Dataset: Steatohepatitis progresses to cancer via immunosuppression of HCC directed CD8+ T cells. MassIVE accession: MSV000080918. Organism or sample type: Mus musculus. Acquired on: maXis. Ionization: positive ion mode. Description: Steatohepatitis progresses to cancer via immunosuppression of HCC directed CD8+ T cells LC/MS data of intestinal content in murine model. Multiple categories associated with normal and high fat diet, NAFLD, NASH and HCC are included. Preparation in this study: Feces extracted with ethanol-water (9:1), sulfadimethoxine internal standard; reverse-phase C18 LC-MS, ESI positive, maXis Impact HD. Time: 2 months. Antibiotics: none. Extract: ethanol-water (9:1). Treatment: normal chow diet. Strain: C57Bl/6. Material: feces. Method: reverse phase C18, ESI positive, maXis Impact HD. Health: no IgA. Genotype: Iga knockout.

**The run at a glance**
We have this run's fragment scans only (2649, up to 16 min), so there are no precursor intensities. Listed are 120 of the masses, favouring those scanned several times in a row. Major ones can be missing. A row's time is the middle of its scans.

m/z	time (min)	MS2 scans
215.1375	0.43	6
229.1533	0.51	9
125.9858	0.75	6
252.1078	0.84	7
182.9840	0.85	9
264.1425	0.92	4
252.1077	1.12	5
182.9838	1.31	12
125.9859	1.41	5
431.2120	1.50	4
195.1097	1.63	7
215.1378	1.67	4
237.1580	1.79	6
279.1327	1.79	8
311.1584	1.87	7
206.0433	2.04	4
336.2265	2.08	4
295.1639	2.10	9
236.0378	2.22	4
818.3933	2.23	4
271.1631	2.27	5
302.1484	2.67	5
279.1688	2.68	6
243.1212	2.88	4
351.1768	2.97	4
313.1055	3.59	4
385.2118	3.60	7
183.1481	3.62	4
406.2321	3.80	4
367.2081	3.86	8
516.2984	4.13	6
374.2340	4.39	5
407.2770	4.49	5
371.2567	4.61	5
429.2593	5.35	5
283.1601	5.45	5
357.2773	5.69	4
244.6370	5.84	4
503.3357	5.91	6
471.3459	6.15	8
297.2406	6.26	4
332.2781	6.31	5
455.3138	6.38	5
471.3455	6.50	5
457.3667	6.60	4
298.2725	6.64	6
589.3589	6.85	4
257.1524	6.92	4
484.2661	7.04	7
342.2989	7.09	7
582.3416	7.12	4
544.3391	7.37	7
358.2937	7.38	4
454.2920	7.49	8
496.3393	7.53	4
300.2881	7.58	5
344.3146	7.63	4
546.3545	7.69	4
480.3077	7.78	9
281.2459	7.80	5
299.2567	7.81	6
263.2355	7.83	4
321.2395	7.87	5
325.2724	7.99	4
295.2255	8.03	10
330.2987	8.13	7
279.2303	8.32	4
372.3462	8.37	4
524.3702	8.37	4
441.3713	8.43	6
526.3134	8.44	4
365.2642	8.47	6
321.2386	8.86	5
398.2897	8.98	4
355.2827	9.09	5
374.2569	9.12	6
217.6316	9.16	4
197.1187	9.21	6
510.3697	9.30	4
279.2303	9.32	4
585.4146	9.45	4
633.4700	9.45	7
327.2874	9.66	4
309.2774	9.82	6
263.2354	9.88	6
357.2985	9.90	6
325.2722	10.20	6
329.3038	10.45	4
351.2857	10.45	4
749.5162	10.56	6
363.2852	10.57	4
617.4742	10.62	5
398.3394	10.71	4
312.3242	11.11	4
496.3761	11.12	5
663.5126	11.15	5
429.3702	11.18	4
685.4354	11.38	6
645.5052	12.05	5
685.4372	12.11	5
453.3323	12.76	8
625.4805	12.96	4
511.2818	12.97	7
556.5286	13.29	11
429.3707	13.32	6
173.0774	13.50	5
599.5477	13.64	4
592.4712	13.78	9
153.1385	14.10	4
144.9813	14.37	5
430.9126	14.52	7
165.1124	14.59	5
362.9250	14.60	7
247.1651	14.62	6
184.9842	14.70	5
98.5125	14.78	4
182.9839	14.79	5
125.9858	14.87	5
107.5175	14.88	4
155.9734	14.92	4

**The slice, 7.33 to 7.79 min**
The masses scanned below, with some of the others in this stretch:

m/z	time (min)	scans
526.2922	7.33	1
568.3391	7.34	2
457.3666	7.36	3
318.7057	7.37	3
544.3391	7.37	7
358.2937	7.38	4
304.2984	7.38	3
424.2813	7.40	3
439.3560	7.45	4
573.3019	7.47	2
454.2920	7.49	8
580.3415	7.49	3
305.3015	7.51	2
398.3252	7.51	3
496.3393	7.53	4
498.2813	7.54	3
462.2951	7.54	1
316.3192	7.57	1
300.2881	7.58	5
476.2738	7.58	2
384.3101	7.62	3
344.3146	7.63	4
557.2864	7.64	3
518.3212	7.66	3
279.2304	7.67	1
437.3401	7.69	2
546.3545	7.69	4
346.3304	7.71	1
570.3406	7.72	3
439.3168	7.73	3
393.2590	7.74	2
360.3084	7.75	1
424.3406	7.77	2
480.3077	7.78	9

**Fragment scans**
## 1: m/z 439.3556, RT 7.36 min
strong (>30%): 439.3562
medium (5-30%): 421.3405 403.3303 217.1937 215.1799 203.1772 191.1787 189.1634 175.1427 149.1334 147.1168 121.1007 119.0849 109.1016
Ion formula C30H47O2+; adduct and structure open. Estimated probability 0.99.
Peaks:
  109.1016 = C8H13+
  119.0849 = C9H11+
  121.1007 = C9H13+
  147.1168 = C11H15+
  189.1634 = C14H21+
  191.1787 = C14H23+
  203.1772 = C15H23+
  215.1799 = C16H23+
  217.1937 = C16H25+
  403.3303 = C30H43+ (loss of 2 H2O)
  421.3405 = C30H45O+ (loss of H2O)
  439.3562 = C30H47O2+ (precursor)

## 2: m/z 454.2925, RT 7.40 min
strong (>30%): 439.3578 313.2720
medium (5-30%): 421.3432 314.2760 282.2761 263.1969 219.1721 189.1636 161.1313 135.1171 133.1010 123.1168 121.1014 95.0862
Lipid: LPE 16:0 (C21H44NO7P, [M+H]+).
Peaks:
  95.0862 = C7H11+
  121.1014 = C9H13+
  123.1168 = C9H15+
  133.1010 = C10H13+
  135.1171 = C10H15+
  161.1313 = C12H17+
  189.1636 = C14H21+
  219.1721 = C15H23O+
  282.2761 = C18H36NO+
  313.2720 = C19H37O3+

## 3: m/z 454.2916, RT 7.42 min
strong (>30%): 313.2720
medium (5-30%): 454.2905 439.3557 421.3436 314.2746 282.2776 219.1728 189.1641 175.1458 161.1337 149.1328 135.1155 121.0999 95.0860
LPE 16:0, C21H44NO7P, [M+H]+; lysophosphatidylethanolamine by its class-specific fragments.
Peaks:
  95.0860 = C7H11+
  121.0999 = C9H13+
  135.1155 = C10H15+
  149.1328 = C11H17+
  175.1458 = C13H19+
  189.1641 = C14H21+
  219.1728 = C15H23O+
  282.2776 = C18H36NO+
  313.2720 = C19H37O3+
  454.2905 = C21H45NO7P+ (precursor)

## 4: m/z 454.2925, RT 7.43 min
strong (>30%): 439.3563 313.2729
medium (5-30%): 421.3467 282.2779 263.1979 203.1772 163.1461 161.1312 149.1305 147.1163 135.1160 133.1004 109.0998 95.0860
[M+H]+ of LPE 16:0, C21H44NO7P (rule-based lipid annotation).
Peaks:
  95.0860 = C7H11+
  109.0998 = C8H13+
  133.1004 = C10H13+
  135.1160 = C10H15+
  147.1163 = C11H15+
  149.1305 = C11H17+
  161.1312 = C12H17+
  163.1461 = C12H19+
  203.1772 = C15H23+
  282.2779 = C18H36NO+
  313.2729 = C19H37O3+

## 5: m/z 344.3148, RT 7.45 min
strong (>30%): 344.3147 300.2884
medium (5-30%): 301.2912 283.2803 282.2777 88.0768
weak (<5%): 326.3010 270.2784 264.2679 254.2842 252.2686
Ion C20H42NO3+, likely [M+H]+ of C20H41NO3; structure open. Estimated probability 0.74.
Possible structures for C20H41NO3 [M+H]+ (probability):
  0.10 4-(hydroxymethyl)-2-methyl-6-tetradecyl-1,3-oxazinan-5-ol, CCCCCCCCCCCCCCC1OC(C)NC(CO)C1O
  0.90 not listed
Peaks:
  88.0768 = C4H10NO+
  254.2842 = C17H36N+ (loss of C3H6O3)
  264.2679 = C18H34N+
  270.2784 = C17H36NO+ (loss of C3H6O2)
  282.2777 = C18H36NO+ (loss of C2H6O2)
  300.2884 = C18H38NO2+ (loss of C2H4O)
  344.3147 = C20H42NO3+ (precursor)

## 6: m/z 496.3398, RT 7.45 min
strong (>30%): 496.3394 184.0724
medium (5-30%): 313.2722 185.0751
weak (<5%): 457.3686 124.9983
Ion formula C24H51NO7P+; adduct and structure open. Estimated probability 0.99. Likely class: Glycerophospholipids.
Peaks:
  124.9983 = C2H6O4P+
  184.0724 = C5H15NO4P+
  313.2722 = C19H37O3+
  496.3394 = C24H51NO7P+ (precursor)

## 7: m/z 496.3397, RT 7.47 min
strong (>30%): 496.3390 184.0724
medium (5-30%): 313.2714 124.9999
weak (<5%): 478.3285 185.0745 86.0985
Ion formula C24H51NO7P+; adduct and structure open. Estimated probability 0.99. Likely class: Glycerophospholipids.
Peaks:
  124.9999 = C2H6O4P+
  184.0724 = C5H15NO4P+
  313.2714 = C19H37O3+
  496.3390 = C24H51NO7P+ (precursor)

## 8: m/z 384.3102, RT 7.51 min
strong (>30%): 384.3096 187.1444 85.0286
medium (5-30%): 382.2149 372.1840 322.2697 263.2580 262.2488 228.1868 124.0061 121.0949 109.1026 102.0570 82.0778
Best ion formula, uncertain: C22H42NO4+. A better scan would help confirm this. Much of the strong signal is not assigned to this ion.

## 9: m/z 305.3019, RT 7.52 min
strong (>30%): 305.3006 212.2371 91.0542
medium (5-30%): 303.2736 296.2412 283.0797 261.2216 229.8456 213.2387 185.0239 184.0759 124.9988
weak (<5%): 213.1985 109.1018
[M]+ of C21H38N; probably Benzododecinium, CCCCCCCCCCCC[N+](C)(C)Cc1ccccc1 or a near isomer. Estimated probability 0.83. Likely class: Benzene and substituted derivatives. The selected precursor is its M+1 isotope peak.

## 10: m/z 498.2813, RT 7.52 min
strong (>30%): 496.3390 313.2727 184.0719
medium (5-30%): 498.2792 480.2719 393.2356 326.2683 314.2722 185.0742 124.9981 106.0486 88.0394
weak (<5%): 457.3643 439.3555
A weak lead: LPS 16:0, C22H44NO9P, [M+H]+. Estimated probability 0.68.
Peaks:
  88.0394 = C3H6NO2+
  106.0486 = C3H8NO3+
  124.9981 = C2H6O4P+
  184.0719 = C5H15NO4P+
  313.2727 = C19H37O3+
  326.2683 = C19H36NO3+
  393.2356 = C19H38O6P+
  480.2719 = C22H43NO8P+ (loss of H2O)
  498.2792 = C22H45NO9P+ (precursor)

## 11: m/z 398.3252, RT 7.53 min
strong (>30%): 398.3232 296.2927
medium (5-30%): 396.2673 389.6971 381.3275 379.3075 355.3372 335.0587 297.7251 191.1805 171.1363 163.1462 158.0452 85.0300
Best ion formula, uncertain: C23H44NO4+.

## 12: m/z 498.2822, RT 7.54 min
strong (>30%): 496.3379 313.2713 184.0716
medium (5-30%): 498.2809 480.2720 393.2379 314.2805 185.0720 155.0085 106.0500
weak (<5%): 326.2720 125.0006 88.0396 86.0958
A weak lead: LPS 16:0, C22H44NO9P, [M+H]+. Estimated probability 0.68.
Peaks:
  86.0958 = C5H12N+
  106.0500 = C3H8NO3+
  125.0006 = C2H6O4P+
  155.0085 = C3H8O5P+
  184.0716 = C5H15NO4P+
  313.2713 = C19H37O3+
  393.2379 = C19H38O6P+
  480.2720 = C22H43NO8P+ (loss of H2O)
  498.2809 = C22H45NO9P+ (precursor)

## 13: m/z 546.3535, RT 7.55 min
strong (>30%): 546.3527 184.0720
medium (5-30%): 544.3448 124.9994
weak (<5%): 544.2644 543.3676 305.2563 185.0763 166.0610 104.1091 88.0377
Ion C28H53NO7P+, likely [M+H]+ of C28H52NO7P; structure open. Estimated probability 0.93. Likely class: Glycerophospholipids.
Peaks:
  124.9994 = C2H6O4P+
  184.0720 = C5H15NO4P+
  546.3527 = C28H53NO7P+ (precursor)

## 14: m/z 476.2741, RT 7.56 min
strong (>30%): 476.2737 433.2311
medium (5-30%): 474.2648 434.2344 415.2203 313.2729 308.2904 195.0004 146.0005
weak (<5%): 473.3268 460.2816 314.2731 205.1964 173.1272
Probably LPE 16:0, C21H44NO7P, as [M+Na]+. Estimated probability 0.71.
Peaks:
  146.0005 = C4H5NO3P+
  195.0004 = C3H9NaO6P+
  313.2729 = C19H37O3+
  415.2203 = C19H37NaO6P+ (loss of C2H7NO)
  433.2311 = C19H39NaO7P+ (loss of C2H5N)
  476.2737 = C21H44NNaO7P+ (precursor)

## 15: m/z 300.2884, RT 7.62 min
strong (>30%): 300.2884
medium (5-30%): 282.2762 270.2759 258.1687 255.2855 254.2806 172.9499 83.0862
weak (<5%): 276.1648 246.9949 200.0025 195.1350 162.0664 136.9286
Ion formula C18H38NO2+; adduct and structure open.

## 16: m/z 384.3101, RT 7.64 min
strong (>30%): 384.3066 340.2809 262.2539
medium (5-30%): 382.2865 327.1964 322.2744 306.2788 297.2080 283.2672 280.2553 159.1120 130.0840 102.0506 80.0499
Best ion formula, uncertain: C22H42NO4+. A better scan would help confirm this. Estimated probability 0.79.
Peaks:
  80.0499 = C5H6N+
  130.0840 = C6H12NO2+
  262.2539 = C18H32N+
  306.2788 = C20H36NO+ (loss of C2H6O3)
  322.2744 = C20H36NO2+ (loss of C2H6O2)
  340.2809 = C20H38NO3+ (loss of C2H4O)
  384.3066 = C22H42NO4+ (precursor)

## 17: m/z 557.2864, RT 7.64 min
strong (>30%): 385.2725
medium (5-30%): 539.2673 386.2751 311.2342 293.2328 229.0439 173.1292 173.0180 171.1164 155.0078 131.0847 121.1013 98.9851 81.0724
A weak lead: LPG 22:6, C28H45O9P, [M+H]+. Estimated probability 0.52.
Peaks:
  98.9851 = H4O4P+
  121.1013 = C9H13+
  131.0847 = C10H11+
  171.1164 = C13H15+
  229.0439 = C6H14O7P+
  293.2328 = C15H33O5+

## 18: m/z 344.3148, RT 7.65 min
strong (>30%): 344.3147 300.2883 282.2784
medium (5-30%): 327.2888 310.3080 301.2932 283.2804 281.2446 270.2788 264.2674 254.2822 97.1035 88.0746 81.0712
Best ion formula, uncertain: C20H42NO3+. Estimated probability 0.83.
Peaks:
  88.0746 = C4H10NO+
  254.2822 = C17H36N+ (loss of C3H6O3)
  264.2674 = C18H34N+
  270.2788 = C17H36NO+ (loss of C3H6O2)
  281.2446 = C18H33O2+
  282.2784 = C18H36NO+ (loss of C2H6O2)
  300.2883 = C18H38NO2+ (loss of C2H4O)
  327.2888 = C20H39O3+ (loss of NH3)
  344.3147 = C20H42NO3+ (precursor)

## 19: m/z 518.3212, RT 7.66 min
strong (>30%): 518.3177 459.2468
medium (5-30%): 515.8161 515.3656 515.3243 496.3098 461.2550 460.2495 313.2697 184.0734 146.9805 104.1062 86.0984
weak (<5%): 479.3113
Probably LPC 16:0, C24H50NO7P, as [M+Na]+. Estimated probability 0.80.
Peaks:
  104.1062 = C5H14NO+
  146.9805 = C2H5NaO4P+
  313.2697 = C19H37O3+
  459.2468 = C21H41NaO7P+ (loss of C3H9N)
  518.3177 = C24H50NNaO7P+ (precursor)

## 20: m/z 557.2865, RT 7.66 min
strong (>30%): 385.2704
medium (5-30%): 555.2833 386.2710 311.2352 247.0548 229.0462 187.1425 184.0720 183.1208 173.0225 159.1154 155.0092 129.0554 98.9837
Probably LPG 22:6, C28H45O9P, as [M+H]+. Estimated probability 0.75.
Peaks:
  98.9837 = H4O4P+
  129.0554 = C6H9O3+
  155.0092 = C3H8O5P+
  159.1154 = C12H15+

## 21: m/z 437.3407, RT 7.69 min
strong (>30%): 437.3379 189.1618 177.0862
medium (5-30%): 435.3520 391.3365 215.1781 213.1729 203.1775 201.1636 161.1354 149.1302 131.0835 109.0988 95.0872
Best ion formula, uncertain: C30H45O2+.

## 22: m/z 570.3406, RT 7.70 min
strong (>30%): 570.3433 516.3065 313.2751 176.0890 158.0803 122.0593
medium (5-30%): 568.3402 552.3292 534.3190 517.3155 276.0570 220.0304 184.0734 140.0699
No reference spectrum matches. Tentative formulas, best first: C33H48NO7+, score 0.74. If C33H48NO7+: assigned ions: 552.3292 C33H46NO6+, 534.3190 C33H44NO5+, 517.3155 C30H45O7+, 516.3065 C33H42NO4+, 176.0890 C7H14NO4+, 158.0803 C7H12NO3+, 140.0699 C7H10NO2+, 122.0593 C7H8NO+. Losses from the precursor: H2O to 552.3292, 2 H2O to 534.3190, 3 H2O to 516.3065.

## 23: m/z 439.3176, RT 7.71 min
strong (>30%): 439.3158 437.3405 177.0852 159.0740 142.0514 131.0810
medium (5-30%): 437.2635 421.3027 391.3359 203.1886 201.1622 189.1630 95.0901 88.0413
Best ion formula, uncertain: C27H44NaO3+. This ion alone may not settle the call.

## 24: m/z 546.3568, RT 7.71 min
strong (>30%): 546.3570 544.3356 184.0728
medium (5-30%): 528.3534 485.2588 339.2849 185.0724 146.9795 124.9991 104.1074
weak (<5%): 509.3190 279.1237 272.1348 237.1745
Best ion formula, uncertain: C28H53NO7P+. Estimated probability 0.82. Likely class: Glycerophospholipids.
Peaks:
  104.1074 = C5H14NO+
  124.9991 = C2H6O4P+
  339.2849 = C21H39O3+
  546.3570 = C28H53NO7P+ (precursor)

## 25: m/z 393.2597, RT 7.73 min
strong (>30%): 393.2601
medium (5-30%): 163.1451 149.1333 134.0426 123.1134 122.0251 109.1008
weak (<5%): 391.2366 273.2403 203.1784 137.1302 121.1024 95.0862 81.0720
Best ion formula, uncertain: C23H37O5+. A better scan would help confirm this.

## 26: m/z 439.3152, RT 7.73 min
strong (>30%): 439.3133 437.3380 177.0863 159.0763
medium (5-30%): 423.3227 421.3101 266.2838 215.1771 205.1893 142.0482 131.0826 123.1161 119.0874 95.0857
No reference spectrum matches. No confident formula. Fragments with one fitting formula: 95.0857 C7H11+.

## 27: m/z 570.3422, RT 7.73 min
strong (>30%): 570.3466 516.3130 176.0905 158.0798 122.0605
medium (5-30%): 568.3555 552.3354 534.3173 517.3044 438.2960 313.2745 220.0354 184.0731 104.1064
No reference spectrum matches. No confident formula. Losses from the precursor: H2O to 552.3354, 2 H2O to 534.3173, 3 H2O to 516.3130. Fragments with one fitting formula: 104.1064 C5H14NO+.

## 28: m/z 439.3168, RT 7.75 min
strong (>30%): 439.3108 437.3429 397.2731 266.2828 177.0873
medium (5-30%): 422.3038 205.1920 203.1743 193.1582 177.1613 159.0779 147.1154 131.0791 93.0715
Ion formula C27H44NaO3+; adduct and structure open. This ion alone may not settle the call.

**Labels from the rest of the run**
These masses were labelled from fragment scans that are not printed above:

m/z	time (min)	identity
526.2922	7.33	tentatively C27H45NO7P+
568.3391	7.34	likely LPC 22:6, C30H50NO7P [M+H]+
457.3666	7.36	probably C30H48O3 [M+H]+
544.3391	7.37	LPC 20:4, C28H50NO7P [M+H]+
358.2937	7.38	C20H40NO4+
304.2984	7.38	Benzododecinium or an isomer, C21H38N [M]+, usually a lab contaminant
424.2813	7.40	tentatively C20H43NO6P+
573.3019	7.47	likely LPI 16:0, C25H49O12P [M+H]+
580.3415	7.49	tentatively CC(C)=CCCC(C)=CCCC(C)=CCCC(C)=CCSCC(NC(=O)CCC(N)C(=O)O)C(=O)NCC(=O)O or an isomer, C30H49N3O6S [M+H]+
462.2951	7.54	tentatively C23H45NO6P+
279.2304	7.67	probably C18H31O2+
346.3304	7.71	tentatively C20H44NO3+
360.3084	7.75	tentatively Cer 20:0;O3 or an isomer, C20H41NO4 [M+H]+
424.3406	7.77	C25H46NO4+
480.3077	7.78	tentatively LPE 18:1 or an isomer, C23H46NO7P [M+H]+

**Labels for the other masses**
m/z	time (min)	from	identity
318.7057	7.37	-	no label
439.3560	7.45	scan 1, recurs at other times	C30H47O2+ (perhaps background, or a peak's tail)
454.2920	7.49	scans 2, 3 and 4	LPE 16:0, C21H44NO7P [M+H]+
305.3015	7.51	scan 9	perhaps an isotope peak of C21H38N+
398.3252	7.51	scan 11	tentatively C23H44NO4+
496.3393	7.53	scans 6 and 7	C24H51NO7P+
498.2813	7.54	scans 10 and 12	tentatively LPS 16:0, C22H44NO9P [M+H]+
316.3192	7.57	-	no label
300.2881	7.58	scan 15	probably C18H38NO2+
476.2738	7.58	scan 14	likely LPE 16:0, C21H44NO7P [M+Na]+
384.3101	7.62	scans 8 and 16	tentatively C22H42NO4+ (the spectrum may be mixed)
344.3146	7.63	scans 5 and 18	probably C20H41NO3 [M+H]+
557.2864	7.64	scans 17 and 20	likely LPG 22:6, C28H45O9P [M+H]+
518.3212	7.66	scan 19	likely LPC 16:0, C24H50NO7P [M+Na]+
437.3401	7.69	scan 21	tentatively C30H45O2+
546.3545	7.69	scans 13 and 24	probably C28H52NO7P [M+H]+
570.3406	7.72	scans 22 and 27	no label
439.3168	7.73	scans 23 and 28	tentatively C27H44NaO3+
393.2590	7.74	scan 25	tentatively C23H37O5+